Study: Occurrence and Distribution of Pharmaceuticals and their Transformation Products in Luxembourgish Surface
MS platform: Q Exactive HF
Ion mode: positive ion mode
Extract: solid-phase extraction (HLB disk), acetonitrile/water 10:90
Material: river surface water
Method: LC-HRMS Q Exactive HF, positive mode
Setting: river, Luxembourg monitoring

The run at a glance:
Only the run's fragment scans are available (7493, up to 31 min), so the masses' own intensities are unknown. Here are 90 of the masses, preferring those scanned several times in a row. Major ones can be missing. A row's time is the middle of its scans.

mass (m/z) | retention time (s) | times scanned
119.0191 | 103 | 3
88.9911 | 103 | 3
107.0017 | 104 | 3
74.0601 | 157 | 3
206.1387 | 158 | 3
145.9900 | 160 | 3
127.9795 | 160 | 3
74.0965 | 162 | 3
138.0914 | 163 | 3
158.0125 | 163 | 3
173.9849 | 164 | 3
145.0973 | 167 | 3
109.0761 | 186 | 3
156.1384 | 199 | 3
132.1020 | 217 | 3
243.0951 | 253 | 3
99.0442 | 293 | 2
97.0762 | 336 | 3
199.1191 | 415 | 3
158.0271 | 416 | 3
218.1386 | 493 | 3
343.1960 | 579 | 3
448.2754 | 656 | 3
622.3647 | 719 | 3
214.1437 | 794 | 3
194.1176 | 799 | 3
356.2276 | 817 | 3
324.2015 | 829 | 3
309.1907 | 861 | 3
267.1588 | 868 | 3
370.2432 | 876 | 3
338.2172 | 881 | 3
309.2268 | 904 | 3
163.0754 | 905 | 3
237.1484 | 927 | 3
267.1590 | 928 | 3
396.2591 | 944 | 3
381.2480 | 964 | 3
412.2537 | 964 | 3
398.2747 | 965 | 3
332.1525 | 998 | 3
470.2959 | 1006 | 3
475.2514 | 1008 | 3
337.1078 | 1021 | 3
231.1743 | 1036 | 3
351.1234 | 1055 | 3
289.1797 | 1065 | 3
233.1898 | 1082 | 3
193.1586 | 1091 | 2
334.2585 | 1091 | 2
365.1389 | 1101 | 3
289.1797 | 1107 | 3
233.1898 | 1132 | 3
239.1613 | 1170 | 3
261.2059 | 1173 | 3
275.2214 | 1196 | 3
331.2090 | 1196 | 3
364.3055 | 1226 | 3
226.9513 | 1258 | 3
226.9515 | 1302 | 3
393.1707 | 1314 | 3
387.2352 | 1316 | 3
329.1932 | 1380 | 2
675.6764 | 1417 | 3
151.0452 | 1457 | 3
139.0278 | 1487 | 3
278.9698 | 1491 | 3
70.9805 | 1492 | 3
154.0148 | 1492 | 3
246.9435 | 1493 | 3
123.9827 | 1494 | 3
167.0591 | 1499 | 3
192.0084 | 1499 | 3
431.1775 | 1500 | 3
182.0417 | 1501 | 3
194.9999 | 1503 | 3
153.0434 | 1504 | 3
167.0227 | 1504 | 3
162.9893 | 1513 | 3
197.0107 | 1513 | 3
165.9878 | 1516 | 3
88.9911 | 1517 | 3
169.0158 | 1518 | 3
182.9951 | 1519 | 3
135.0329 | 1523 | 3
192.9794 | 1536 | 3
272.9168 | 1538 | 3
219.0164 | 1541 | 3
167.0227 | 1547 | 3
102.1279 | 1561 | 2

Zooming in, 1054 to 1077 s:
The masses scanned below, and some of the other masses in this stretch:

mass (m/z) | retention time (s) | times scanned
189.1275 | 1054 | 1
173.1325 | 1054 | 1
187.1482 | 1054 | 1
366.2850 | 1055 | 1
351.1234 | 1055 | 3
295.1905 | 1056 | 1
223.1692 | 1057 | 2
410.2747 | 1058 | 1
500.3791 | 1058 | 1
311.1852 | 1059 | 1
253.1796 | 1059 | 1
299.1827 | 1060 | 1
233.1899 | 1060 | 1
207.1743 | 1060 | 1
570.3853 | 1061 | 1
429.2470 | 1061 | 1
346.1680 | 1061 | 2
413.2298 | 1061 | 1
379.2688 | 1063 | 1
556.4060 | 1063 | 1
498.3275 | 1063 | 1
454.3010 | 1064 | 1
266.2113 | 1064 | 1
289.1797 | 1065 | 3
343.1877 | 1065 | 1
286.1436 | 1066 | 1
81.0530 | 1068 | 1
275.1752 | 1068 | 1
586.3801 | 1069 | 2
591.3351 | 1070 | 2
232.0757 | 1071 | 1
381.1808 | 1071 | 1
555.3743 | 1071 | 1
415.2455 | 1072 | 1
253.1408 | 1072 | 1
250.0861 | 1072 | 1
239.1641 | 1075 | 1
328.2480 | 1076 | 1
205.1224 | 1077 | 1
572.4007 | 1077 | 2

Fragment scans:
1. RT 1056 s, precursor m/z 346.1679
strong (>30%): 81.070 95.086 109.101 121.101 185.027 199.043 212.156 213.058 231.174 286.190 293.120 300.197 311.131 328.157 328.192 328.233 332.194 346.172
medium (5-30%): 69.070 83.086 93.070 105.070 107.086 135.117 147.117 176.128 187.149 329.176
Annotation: Losses from the precursor: H2O to 328.157, H2O + NH3 to 311.131. Low-mass fragments fit 147.117 C11H15+, 135.117 C10H15+, 121.101 C9H13+, 109.101 C8H13+, 107.086 C8H11+, 105.070 C8H9+, 95.086 C7H11+, 93.070 C7H9+, 83.086 C6H11+, 81.070 C6H9+, 69.070 C5H9+. Formula: undetermined. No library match.

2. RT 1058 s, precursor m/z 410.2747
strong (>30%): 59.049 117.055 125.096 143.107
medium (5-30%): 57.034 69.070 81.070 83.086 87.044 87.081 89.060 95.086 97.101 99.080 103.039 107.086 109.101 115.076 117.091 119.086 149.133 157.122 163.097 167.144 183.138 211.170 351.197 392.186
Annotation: Likely formula C19H36O8 ([M+NH4]+, ion C19H40NO8+). (p = 0.75).
Peak assignments: 57.034 C3H5O+; 59.049 C3H7O+; 69.070 C5H9+; 81.070 C6H9+; 83.086 C6H11+; 87.044 C4H7O2+; 87.081 C5H11O+; 89.060 C4H9O2+; 95.086 C7H11+; 97.101 C7H13+; 99.080 C6H11O+; 103.039 C4H7O3+; 107.086 C8H11+; 109.101 C8H13+; 115.076 C6H11O2+; 117.055 C5H9O3+; 117.091 C6H13O2+; 119.086 C9H11+; 125.096 C8H13O+; 143.107 C8H15O2+; 149.133 C11H17+; 157.122 C9H17O2+; 163.097 C7H15O4+; 167.144 C11H19O+; 183.138 C11H19O2+; 211.170 C13H23O2+

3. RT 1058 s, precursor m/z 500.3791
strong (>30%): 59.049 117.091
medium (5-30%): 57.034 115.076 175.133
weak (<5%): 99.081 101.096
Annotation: [M+NH4]+ of C24H50O9, probably PPG (8), CC(O)COC(C)COC(C)COC(C)COC(C)COC(C)COC(C)COC(C)CO. (p = 0.72). Likely class: Organooxygen compounds.
Peak assignments: 57.034 C3H5O+; 59.049 C3H7O+; 115.076 C6H11O2+; 117.091 C6H13O2+; 175.133 C9H19O3+
Possible structures for C24H50O9 [M+NH4]+ (probability): PPG (8), CC(O)COC(C)COC(C)COC(C)COC(C)COC(C)COC(C)COC(C)CO 0.72; CC(O)COC(C)COC(C)COC(C)COCC(C)OCC(C)OCC(C)OCC(C)O 0.06; other 0.22

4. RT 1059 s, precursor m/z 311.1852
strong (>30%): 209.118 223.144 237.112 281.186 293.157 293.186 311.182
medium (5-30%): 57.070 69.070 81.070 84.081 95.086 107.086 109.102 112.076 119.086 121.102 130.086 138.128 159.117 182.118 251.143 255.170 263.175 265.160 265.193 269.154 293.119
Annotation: Best ion formula, uncertain: C17H27O5+. This scan alone may not settle the call.

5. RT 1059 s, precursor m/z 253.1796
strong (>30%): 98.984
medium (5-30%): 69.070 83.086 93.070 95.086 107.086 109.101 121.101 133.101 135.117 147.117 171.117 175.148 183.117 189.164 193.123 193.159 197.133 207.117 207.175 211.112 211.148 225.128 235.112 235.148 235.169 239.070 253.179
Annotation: Ion formula C15H25O3+; adduct and structure open. This scan alone may not settle the call.

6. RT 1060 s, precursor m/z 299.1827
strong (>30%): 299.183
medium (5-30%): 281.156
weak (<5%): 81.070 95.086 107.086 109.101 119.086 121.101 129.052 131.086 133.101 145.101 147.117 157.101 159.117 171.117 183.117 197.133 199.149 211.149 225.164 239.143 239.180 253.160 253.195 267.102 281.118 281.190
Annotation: Low-mass fragments fit 171.117 C13H15+, 159.117 C12H15+, 157.101 C12H13+, 147.117 C11H15+, 145.101 C11H13+, 133.101 C10H13+, 131.086 C10H11+, 121.101 C9H13+, 119.086 C9H11+, 109.101 C8H13+, 107.086 C8H11+, 95.086 C7H11+, 81.070 C6H9+. Formula: undetermined. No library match.

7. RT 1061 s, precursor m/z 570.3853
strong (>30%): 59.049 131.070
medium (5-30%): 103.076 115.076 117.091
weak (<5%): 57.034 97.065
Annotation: Best ion formula, uncertain: C27H56NO11+. (p = 0.76).
Peak assignments: 59.049 C3H7O+; 103.076 C5H11O2+; 115.076 C6H11O2+; 117.091 C6H13O2+; 131.070 C6H11O3+

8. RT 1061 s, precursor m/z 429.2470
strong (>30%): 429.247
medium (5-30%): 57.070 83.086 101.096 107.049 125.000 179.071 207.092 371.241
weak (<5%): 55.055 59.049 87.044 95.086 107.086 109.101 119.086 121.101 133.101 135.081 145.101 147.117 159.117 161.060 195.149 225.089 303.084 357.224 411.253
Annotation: Low-mass fragments fit 159.117 C12H15+, 147.117 C11H15+, 145.101 C11H13+, 135.081 C9H11O+, 133.101 C10H13+, 121.101 C9H13+, 119.086 C9H11+, 109.101 C8H13+, 107.086 C8H11+, 107.049 C7H7O+, 101.096 C6H13O+, 95.086 C7H11+, 87.044 C4H7O2+, 83.086 C6H11+, 59.049 C3H7O+, 57.070 C4H9+, 55.055 C4H7+. Formula: undetermined. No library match.

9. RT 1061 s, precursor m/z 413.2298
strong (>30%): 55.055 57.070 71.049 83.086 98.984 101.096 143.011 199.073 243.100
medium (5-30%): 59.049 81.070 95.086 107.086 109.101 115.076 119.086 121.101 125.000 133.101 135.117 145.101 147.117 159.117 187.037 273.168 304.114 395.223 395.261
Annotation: Likely formula C18H37O8P ([M+H]+, ion C18H38O8P+). (p = 0.85). Likely class: Organic phosphoric acids and derivatives.
Peak assignments: 55.055 C4H7+; 57.070 C4H9+; 59.049 C3H7O+; 71.049 C4H7O+; 81.070 C6H9+; 83.086 C6H11+; 95.086 C7H11+; 98.984 H4O4P+; 101.096 C6H13O+; 107.086 C8H11+; 109.101 C8H13+; 115.076 C6H11O2+; 119.086 C9H11+; 121.101 C9H13+; 125.000 C2H6O4P+; 133.101 C10H13+; 135.117 C10H15+; 143.011 C2H8O5P+; 145.101 C11H13+; 147.117 C11H15+; 159.117 C12H15+; 187.037 C4H12O6P+; 199.073 C6H16O5P+; 243.100 C8H20O6P+
Possible structures for C18H37O8P [M+H]+ (probability): bis(2-butoxyethyl) 2-(4-oxobutoxy)ethyl phosphate, CCCCOCCOP(=O)(OCCOCCCC)OCCOCCCC=O 0.12; CCCCOCCOP(=O)(OCCOCCCC)OCCOCCC(C)=O (in silico) 0.04; other 0.84

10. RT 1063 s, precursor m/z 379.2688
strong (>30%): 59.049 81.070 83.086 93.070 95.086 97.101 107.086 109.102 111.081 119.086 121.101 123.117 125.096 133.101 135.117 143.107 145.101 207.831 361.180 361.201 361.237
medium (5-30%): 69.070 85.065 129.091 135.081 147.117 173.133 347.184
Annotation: Low-mass fragments fit 173.133 C13H17+, 147.117 C11H15+, 145.101 C11H13+, 143.107 C8H15O2+, 135.117 C10H15+, 135.081 C9H11O+, 133.101 C10H13+, 129.091 C7H13O2+, 125.096 C8H13O+, 123.117 C9H15+, 121.101 C9H13+, 119.086 C9H11+, 111.081 C7H11O+, 109.102 C8H13+, 107.086 C8H11+, 97.101 C7H13+, 95.086 C7H11+, 93.070 C7H9+, 85.065 C5H9O+, 83.086 C6H11+, 81.070 C6H9+, 69.070 C5H9+, 59.049 C3H7O+. Ranked ion formulas (unconfirmed): C19H39O7+ 0.44. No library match.

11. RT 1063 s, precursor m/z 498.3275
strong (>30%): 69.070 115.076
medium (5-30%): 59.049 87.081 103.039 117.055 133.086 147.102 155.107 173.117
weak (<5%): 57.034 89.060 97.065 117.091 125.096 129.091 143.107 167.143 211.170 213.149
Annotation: Best ion formula, uncertain: C23H48NO10+. (p = 0.64).
Peak assignments: 57.034 C3H5O+; 59.049 C3H7O+; 69.070 C5H9+; 87.081 C5H11O+; 89.060 C4H9O2+; 103.039 C4H7O3+; 115.076 C6H11O2+; 117.055 C5H9O3+; 117.091 C6H13O2+; 133.086 C6H13O3+; 147.102 C7H15O3+; 155.107 C9H15O2+; 173.117 C9H17O3+

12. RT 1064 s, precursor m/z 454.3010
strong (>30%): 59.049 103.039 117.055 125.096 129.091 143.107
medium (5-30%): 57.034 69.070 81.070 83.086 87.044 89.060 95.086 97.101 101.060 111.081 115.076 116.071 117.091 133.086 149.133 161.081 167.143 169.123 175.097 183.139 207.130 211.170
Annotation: Likely formula C21H40O9 ([M+NH4]+, ion C21H44NO9+). (p = 0.89).
Peak assignments: 57.034 C3H5O+; 59.049 C3H7O+; 69.070 C5H9+; 81.070 C6H9+; 83.086 C6H11+; 87.044 C4H7O2+; 89.060 C4H9O2+; 95.086 C7H11+; 97.101 C7H13+; 101.060 C5H9O2+; 103.039 C4H7O3+; 111.081 C7H11O+; 115.076 C6H11O2+; 117.055 C5H9O3+; 117.091 C6H13O2+; 125.096 C8H13O+; 129.091 C7H13O2+; 133.086 C6H13O3+; 143.107 C8H15O2+; 149.133 C11H17+; 161.081 C7H13O4+; 167.143 C11H19O+; 169.123 C10H17O2+; 175.097 C8H15O4+; 183.139 C11H19O2+; 211.170 C13H23O2+

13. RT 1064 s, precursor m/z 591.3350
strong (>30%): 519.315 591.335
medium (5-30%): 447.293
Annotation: Best ion formula, uncertain: C27H52NaO12+. (p = 0.53).
Peak assignments: 447.293 C21H44NaO8+; 591.335 precursor

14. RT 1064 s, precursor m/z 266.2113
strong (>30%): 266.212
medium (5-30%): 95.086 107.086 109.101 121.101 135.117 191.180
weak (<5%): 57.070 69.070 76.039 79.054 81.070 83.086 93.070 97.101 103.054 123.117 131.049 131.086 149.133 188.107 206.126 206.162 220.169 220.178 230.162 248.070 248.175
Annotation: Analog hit: FA 14:1 | [M+H-H2O]+ | delta +57.0215 | +C2H3NO. That gives C16H28NO2+. The link is tentative.
Peak assignments: 79.054 C6H7+; 81.070 C6H9+; 83.086 C6H11+; 93.070 C7H9+; 95.086 C7H11+; 97.101 C7H13+; 107.086 C8H11+; 109.101 C8H13+; 121.101 C9H13+; 123.117 C9H15+; 135.117 C10H15+; 149.133 C11H17+; 191.180 C14H23+; 266.212 precursor

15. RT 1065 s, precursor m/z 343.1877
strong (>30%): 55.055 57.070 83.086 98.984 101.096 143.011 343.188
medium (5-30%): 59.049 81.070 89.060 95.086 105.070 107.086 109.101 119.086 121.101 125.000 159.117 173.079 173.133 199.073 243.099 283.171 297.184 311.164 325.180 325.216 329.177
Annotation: Likely formula C14H31O7P ([M+H]+, ion C14H32O7P+). (p = 0.78).
Peak assignments: 55.055 C4H7+; 57.070 C4H9+; 59.049 C3H7O+; 81.070 C6H9+; 83.086 C6H11+; 89.060 C4H9O2+; 95.086 C7H11+; 98.984 H4O4P+; 101.096 C6H13O+; 105.070 C8H9+; 107.086 C8H11+; 109.101 C8H13+; 119.086 C9H11+; 121.101 C9H13+; 125.000 C2H6O4P+; 143.011 C2H8O5P+; 159.117 C12H15+; 173.133 C13H17+; 199.073 C6H16O5P+; 243.099 C8H20O6P+; 297.184 C13H30O5P+; 311.164 C13H28O6P+; 343.188 precursor
Possible structures for C14H31O7P [M+H]+ (probability): bis(2-butoxyethyl) 2-hydroxyethyl phosphate, CCCCOCCOP(=O)(OCCO)OCCOCCCC 0.19; CCCCOCCOCCOP(=O)(O)OCCOCCCC (in silico) 0.05; other 0.76

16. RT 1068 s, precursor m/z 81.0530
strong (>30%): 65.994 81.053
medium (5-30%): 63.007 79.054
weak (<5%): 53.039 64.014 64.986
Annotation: Best ion formula, uncertain: C5H6N+. The selected precursor is its M+1 isotope peak.

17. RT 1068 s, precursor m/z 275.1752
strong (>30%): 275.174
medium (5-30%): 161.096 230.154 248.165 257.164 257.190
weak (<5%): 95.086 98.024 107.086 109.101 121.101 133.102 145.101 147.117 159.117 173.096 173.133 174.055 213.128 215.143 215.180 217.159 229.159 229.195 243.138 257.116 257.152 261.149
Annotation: Likely formula C16H22N2O2 ([M+H]+, ion C16H23N2O2+). This scan alone may not settle the call. (p = 0.72).
Peak assignments: 95.086 C7H11+; 98.024 C4H4NO2+; 107.086 C8H11+; 109.101 C8H13+; 121.101 C9H13+; 133.102 C10H13+; 145.101 C11H13+; 147.117 C11H15+; 159.117 C12H15+; 161.096 C11H13O+; 173.096 C12H13O+; 173.133 C13H17+; 174.055 C10H8NO2+; 213.128 C15H17O+; 215.143 C15H19O+; 217.159 C15H21O+; 230.154 C15H20NO+; 248.165 C15H22NO2+; 275.174 precursor

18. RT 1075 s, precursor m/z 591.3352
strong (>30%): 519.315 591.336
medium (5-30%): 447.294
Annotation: Best ion formula, uncertain: C27H52NaO12+. (p = 0.53).
Peak assignments: 447.294 C21H44NaO8+; 591.336 precursor

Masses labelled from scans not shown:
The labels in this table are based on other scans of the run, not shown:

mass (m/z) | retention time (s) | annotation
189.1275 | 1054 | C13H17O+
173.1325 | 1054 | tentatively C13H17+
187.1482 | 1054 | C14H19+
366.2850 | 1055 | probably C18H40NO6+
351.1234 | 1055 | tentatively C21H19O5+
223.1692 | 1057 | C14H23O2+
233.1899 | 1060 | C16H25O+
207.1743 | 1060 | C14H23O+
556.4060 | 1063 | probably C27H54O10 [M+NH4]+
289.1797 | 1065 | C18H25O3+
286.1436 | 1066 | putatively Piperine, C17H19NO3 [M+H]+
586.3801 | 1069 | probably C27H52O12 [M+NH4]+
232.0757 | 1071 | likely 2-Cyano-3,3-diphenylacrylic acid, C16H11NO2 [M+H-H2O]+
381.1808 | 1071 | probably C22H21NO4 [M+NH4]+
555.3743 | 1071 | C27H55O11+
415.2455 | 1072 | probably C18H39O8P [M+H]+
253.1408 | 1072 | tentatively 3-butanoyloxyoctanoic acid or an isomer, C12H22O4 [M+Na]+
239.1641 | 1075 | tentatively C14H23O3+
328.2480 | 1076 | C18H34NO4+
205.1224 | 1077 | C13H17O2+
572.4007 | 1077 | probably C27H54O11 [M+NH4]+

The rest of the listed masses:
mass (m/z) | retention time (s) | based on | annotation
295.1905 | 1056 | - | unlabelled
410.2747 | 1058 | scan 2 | probably C19H36O8 [M+NH4]+
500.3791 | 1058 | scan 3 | likely PPG (8), C24H50O9 [M+NH4]+, usually a lab contaminant
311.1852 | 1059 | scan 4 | tentatively C17H27O5+
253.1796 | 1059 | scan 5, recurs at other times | probably C15H25O3+ (perhaps background, or a peak's tail)
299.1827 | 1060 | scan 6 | unlabelled
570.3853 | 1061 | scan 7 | tentatively C27H56NO11+
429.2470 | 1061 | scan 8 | unlabelled
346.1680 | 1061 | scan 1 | unlabelled
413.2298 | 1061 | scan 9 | probably C18H37O8P [M+H]+
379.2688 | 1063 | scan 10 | unlabelled
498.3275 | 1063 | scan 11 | tentatively C23H48NO10+
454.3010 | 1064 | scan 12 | probably C21H40O9 [M+NH4]+
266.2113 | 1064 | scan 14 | C16H28NO2+
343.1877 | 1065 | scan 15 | probably C14H31O7P [M+H]+
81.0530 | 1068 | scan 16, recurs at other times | perhaps an isotope peak of C5H6N+ (perhaps background, or a peak's tail)
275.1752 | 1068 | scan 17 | probably C16H22N2O2 [M+H]+
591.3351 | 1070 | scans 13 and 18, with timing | probably [M+Na]+ of the molecule that gives 586.3801 (C27H52O12)
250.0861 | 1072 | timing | probably [M+H]+ of the molecule that gives 232.0757 (likely 2-Cyano-3,3-diphenylacrylic acid)

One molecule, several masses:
- At 1069 s, 2 masses probably come from one molecule, C27H52O12: 586.3801 [M+NH4]+ and 591.3351 [M+Na]+.
- At 1071 s, 2 masses probably come from one molecule, likely 2-Cyano-3,3-diphenylacrylic acid (C16H11NO2): 232.0757 [M+H-H2O]+ and 250.0861 [M+H]+.